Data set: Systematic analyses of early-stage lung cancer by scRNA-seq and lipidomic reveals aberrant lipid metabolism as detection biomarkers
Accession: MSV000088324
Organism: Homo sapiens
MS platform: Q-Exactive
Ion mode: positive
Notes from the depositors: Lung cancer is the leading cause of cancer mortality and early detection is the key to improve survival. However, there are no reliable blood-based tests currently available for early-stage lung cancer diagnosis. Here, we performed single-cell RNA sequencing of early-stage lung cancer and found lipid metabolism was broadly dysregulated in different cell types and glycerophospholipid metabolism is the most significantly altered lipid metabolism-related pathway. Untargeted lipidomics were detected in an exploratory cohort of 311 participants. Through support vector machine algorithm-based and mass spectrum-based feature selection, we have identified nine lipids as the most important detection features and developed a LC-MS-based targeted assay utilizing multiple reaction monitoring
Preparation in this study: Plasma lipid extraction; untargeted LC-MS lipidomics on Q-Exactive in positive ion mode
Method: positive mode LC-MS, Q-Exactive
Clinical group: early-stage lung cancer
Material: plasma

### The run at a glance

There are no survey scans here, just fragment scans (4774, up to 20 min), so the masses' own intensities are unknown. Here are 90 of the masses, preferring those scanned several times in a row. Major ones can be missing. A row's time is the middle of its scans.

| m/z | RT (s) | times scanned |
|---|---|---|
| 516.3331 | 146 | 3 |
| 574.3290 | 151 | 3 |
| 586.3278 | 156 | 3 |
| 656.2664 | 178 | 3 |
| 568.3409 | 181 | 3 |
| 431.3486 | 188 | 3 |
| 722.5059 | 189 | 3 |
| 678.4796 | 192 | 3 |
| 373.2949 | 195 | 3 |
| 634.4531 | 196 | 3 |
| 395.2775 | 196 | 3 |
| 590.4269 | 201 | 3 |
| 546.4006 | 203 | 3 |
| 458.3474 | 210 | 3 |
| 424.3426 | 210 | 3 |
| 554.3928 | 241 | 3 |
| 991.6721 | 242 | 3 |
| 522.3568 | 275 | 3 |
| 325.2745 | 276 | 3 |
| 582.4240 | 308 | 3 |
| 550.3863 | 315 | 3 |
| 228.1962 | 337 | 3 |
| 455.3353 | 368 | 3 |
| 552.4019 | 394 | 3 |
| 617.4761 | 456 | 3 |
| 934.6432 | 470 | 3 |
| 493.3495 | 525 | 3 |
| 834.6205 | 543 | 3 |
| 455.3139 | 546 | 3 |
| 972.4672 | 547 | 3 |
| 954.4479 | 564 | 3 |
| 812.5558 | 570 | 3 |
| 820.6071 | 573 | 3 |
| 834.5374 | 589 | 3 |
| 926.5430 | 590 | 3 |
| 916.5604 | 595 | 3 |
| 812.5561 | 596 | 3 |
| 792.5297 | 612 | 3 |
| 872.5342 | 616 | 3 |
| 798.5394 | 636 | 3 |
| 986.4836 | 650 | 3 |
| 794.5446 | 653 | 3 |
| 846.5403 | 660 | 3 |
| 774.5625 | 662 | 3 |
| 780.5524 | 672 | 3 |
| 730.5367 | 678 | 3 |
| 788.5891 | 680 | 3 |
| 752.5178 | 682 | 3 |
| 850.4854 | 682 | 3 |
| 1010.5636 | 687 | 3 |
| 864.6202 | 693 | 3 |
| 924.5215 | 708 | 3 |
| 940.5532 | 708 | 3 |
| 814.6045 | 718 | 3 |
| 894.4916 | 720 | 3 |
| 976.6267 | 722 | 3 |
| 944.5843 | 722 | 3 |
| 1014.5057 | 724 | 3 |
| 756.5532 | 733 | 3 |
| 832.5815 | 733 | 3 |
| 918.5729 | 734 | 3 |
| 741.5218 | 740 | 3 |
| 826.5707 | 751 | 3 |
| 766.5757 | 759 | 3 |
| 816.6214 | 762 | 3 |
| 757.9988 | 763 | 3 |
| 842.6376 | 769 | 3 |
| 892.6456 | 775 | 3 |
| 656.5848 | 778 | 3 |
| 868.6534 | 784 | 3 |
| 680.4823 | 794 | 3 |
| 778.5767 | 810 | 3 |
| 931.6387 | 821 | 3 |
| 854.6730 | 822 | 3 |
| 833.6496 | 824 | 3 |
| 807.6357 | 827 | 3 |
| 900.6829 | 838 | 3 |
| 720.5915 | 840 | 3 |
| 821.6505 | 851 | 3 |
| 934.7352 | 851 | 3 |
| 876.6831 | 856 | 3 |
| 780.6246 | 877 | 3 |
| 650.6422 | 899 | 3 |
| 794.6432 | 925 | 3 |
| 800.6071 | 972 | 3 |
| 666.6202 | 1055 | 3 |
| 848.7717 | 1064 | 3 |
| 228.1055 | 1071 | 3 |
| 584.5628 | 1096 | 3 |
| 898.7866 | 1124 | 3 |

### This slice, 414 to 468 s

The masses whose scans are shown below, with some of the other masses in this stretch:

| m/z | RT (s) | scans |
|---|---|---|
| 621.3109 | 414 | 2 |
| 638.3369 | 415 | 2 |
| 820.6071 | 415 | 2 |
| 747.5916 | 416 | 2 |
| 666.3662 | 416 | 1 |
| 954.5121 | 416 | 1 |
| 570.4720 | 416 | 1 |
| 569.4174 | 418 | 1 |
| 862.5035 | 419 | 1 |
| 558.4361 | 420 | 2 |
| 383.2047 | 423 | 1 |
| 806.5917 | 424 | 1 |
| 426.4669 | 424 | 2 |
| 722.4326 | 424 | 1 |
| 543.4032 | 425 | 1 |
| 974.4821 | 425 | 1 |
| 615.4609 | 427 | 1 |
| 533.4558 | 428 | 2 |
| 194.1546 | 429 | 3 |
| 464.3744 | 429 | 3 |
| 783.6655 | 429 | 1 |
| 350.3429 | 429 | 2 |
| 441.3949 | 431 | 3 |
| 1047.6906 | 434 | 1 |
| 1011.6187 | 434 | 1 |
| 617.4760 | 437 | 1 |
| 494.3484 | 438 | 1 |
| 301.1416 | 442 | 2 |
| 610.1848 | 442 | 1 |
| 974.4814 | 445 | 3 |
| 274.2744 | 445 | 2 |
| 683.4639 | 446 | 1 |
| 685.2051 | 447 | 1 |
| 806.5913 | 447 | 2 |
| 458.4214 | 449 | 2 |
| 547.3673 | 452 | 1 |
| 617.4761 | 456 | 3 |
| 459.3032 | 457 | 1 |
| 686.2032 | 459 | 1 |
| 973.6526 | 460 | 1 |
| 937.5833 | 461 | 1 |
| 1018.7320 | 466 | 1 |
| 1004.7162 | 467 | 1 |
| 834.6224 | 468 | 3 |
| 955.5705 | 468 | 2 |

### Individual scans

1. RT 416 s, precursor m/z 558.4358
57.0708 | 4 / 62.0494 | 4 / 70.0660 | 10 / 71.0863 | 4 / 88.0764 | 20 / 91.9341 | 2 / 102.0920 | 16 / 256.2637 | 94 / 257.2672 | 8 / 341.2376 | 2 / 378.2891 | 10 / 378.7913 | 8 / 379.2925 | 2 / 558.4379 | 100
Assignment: Tentative composition C31H60NO7+. This scan alone may not settle the call.
Annotated peaks: 57.0708 C4H9+ | 71.0863 C5H11+ | 256.2637 C16H34NO+ | 378.2891 C19H40NO6+ (C12H20O lost) | 558.4379 C31H60NO7+ precursor

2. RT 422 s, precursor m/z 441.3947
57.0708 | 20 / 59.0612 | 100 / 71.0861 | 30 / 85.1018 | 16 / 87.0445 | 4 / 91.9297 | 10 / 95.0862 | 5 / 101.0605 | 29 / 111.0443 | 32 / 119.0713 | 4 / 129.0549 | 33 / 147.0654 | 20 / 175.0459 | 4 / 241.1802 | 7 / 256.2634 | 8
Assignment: Likely formula C27H52O4 ([M+H]+, ion C27H53O4+). Class: Fatty Acyls.
Possible structures for C27H52O4 [M+H]+ (probability): CCCCCCCCCCCCCOC(=O)CCCCC(=O)OCCCCCCCC (in silico) 14% | other 86%
Annotated peaks: 57.0708 C4H9+ | 71.0861 C5H11+ | 85.1018 C6H13+ | 95.0862 C7H11+ | 101.0605 C5H9O2+ | 111.0443 C6H7O2+ | 129.0549 C6H9O3+ | 147.0654 C6H11O4+ | 241.1802 C14H25O3+

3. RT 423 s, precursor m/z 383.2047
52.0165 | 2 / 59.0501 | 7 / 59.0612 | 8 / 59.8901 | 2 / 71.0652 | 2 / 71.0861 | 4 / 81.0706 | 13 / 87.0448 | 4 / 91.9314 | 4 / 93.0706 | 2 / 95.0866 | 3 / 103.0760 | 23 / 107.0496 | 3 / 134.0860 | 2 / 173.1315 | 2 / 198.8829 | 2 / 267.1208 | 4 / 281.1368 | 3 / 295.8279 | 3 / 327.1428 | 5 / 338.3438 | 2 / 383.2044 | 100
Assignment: Likely Tributyl citrate, CCCCOC(=O)CC(O)(CC(=O)OCCCC)C(=O)OCCCC (C18H32O7, [M+Na]+). This scan alone may not settle the call.
Possible structures for C18H32O7 [M+Na]+ (probability): Tributyl citrate, CCCCOC(=O)CC(O)(CC(=O)OCCCC)C(=O)OCCCC 74% | other 26%
Annotated peaks: 59.0501 C3H7O+ | 71.0861 C5H11+ | 81.0706 C6H9+ | 87.0448 C4H7O2+ | 93.0706 C7H9+ | 95.0866 C7H11+ | 103.0760 C5H11O2+ (*C(=O)OCCCC) | 107.0496 C7H7O+ | 267.1208 C12H20NaO5+ (C6H12O2 lost) | 281.1368 C13H22NaO5+ (C5H10O2 lost) | 327.1428 C14H24NaO7+ (C4H8 lost) | 383.2044 C18H32NaO7+ precursor

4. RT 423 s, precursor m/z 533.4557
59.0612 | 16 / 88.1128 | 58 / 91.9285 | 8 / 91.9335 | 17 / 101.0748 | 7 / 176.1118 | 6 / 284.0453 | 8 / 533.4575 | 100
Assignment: The ion is C32H62NaO4+. Another ion of the same compound would help confirm this.

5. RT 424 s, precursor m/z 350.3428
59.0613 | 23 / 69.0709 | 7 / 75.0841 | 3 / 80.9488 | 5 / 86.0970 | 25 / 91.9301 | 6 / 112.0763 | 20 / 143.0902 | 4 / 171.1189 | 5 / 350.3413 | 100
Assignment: Likely formula C23H43NO ([M+H]+, ion C23H44NO+).
Annotated peaks: 69.0709 C5H9+ | 86.0970 C5H12N+ | 112.0763 C6H10NO+ | 350.3413 C23H44NO+ precursor

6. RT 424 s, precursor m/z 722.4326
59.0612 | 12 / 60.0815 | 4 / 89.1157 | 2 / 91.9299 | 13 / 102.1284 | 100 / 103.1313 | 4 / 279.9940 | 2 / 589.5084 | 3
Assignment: Small ions: 102.1284 C6H16N+, 59.0612 C2H7N2+.

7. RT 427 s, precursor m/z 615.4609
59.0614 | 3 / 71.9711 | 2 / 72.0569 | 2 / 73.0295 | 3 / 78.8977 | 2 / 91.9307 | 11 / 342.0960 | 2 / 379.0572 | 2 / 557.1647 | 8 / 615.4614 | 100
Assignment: Small ions: 73.0295 C3H5O2+, 59.0614 C2H7N2+.

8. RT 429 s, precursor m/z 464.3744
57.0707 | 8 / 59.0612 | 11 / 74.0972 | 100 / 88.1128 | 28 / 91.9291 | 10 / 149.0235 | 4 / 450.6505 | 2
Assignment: Tentative composition C28H50NO4+. This scan alone may not settle the call.
Annotated peaks: 57.0707 C4H9+ | 74.0972 C4H12N+ | 88.1128 C5H14N+

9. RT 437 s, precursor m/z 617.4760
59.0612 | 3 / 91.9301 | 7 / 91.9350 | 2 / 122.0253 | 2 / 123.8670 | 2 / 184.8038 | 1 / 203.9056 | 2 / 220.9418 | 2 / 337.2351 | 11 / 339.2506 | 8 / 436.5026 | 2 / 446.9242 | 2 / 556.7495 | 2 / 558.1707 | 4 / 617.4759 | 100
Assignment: Tentative composition C36H66NaO6+.

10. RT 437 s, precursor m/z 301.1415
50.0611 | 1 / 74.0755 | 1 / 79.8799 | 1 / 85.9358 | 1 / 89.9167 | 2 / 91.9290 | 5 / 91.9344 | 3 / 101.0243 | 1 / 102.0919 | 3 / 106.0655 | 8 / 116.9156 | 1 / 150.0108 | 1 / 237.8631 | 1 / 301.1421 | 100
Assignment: Small ions: 106.0655 C7H8N+, 101.0243 C4H5O3+.

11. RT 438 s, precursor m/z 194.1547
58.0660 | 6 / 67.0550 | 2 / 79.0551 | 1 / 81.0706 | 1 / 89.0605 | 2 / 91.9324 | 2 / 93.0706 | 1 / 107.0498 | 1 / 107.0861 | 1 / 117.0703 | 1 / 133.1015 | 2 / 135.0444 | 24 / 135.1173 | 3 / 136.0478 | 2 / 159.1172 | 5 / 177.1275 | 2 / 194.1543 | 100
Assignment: Likely formula C12H19NO ([M+H]+, ion C12H20NO+).

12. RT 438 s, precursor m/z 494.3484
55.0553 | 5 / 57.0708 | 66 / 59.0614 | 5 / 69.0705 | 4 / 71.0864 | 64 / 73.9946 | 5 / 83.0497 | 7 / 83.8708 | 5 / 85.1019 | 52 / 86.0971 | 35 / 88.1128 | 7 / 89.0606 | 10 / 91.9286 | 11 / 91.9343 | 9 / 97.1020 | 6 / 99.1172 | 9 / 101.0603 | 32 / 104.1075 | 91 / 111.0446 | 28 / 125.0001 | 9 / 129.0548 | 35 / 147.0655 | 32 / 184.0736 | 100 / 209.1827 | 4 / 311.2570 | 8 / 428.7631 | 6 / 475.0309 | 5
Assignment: Small ions: 104.1075 C5H14NO+, 99.1172 C7H15+, 97.1020 C7H13+, 89.0606 C4H9O2+, 88.1128 C5H14N+, 86.0971 C5H12N+, 85.1019 C6H13+, 71.0864 C5H11+, 57.0708 C4H9+.

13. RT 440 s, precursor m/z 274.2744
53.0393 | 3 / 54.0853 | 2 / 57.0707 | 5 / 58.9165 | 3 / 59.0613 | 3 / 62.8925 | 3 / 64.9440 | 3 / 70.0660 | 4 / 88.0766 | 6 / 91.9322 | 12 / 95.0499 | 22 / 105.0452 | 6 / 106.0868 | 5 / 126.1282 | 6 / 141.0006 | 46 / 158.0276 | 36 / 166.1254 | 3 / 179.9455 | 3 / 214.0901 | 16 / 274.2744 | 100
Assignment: The ion is C16H36NO2+.

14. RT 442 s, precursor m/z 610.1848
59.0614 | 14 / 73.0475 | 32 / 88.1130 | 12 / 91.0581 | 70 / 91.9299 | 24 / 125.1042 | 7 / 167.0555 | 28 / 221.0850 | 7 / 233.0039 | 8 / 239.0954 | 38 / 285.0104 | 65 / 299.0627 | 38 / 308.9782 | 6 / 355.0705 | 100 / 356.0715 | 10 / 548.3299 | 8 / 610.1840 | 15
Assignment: Likely siloxane background ion.

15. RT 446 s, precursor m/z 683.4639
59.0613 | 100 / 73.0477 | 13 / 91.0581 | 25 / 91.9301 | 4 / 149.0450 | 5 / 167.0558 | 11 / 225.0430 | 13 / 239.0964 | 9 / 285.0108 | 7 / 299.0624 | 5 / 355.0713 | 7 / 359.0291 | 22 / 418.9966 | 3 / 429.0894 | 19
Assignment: Likely siloxane background ion.

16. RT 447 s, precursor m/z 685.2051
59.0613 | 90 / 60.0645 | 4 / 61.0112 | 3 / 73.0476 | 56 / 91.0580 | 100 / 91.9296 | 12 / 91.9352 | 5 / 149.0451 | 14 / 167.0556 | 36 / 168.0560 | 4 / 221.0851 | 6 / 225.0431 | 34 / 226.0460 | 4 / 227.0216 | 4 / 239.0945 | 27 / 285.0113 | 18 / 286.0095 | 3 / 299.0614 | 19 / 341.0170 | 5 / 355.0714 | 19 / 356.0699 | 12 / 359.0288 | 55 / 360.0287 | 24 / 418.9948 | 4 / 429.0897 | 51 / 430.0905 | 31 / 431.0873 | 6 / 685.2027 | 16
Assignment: Likely siloxane background ion.

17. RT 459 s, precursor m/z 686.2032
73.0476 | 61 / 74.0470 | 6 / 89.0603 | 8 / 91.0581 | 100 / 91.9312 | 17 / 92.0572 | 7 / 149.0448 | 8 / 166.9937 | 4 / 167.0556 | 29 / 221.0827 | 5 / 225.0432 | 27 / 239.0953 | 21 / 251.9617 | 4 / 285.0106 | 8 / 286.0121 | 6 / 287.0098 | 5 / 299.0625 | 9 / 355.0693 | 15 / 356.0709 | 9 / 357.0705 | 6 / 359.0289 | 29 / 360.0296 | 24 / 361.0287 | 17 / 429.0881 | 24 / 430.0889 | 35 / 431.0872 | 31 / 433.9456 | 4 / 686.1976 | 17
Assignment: Likely siloxane background ion.

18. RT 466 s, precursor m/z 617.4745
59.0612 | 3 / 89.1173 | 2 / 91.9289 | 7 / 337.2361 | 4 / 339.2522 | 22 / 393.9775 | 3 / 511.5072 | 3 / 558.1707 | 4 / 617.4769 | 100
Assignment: Tentative composition C36H66NaO6+. This scan alone may not settle the call.
Annotated peaks: 337.2361 C18H34NaO4+ | 339.2522 C18H36NaO4+ | 617.4769 C36H66NaO6+ precursor

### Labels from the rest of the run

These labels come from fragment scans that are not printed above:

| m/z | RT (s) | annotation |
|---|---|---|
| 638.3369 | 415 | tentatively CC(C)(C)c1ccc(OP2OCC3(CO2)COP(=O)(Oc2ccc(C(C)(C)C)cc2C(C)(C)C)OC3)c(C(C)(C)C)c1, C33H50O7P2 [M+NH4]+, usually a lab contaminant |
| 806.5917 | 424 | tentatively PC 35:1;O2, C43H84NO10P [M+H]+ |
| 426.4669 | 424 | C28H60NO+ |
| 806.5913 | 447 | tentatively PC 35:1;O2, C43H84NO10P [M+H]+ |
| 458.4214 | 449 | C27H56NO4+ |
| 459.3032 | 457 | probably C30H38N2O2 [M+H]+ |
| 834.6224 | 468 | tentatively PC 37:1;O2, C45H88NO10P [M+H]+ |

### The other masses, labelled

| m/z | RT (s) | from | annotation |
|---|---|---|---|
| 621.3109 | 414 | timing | probably [M+H]+ of the molecule that gives 638.3369 (C33H50O7P2), usually a lab contaminant |
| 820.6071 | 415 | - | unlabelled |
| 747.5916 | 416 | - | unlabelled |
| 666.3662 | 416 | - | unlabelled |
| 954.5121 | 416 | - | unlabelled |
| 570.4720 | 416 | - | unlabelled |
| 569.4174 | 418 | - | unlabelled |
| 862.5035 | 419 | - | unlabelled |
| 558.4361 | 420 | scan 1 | tentatively C31H60NO7+ |
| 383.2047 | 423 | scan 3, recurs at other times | likely Tributyl citrate, C18H32O7 [M+Na]+, usually a lab contaminant (perhaps background, or a peak's tail) |
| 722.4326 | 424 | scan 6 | unlabelled |
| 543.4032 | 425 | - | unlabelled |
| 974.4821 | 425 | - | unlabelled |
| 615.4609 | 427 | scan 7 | unlabelled |
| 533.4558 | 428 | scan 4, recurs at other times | probably C32H62NaO4+ (perhaps background, or a peak's tail) |
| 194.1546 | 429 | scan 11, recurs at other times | probably C12H19NO [M+H]+ (perhaps background, or a peak's tail) |
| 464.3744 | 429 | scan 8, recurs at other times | tentatively C28H50NO4+ (perhaps background, or a peak's tail) |
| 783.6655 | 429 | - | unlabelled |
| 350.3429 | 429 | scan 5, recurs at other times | probably C23H43NO [M+H]+ (perhaps background, or a peak's tail) |
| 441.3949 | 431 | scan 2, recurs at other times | probably C27H52O4 [M+H]+ (perhaps background, or a peak's tail) |
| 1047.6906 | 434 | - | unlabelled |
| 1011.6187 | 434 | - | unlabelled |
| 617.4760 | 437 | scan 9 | tentatively C36H66NaO6+ |
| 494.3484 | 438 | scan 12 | unlabelled |
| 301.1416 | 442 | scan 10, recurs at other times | unlabelled (perhaps background, or a peak's tail) |
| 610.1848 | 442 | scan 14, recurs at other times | probably a siloxane background ion (perhaps background, or a peak's tail) |
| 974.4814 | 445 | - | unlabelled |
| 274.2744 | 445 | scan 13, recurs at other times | probably C16H36NO2+ (perhaps background, or a peak's tail) |
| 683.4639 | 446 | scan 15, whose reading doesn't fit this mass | unlabelled |
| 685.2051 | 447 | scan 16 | probably a siloxane background ion |
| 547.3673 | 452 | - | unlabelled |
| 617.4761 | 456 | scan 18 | tentatively C36H66NaO6+ |
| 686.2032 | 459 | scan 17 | probably a siloxane background ion |
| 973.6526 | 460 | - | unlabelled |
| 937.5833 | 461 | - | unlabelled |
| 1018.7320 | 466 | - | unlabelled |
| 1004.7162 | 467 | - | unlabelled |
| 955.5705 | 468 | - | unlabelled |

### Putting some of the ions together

- At 415 s, 2 masses probably come from one molecule, tentatively CC(C)(C)c1ccc(OP2OCC3(CO2)COP(=O)(Oc2ccc(C(C)(C)C)cc2C(C)(C)C)OC3)c(C(C)(C)C)c1 (C33H50O7P2), usually a lab contaminant: 638.3369 [M+NH4]+ and 621.3109 [M+H]+.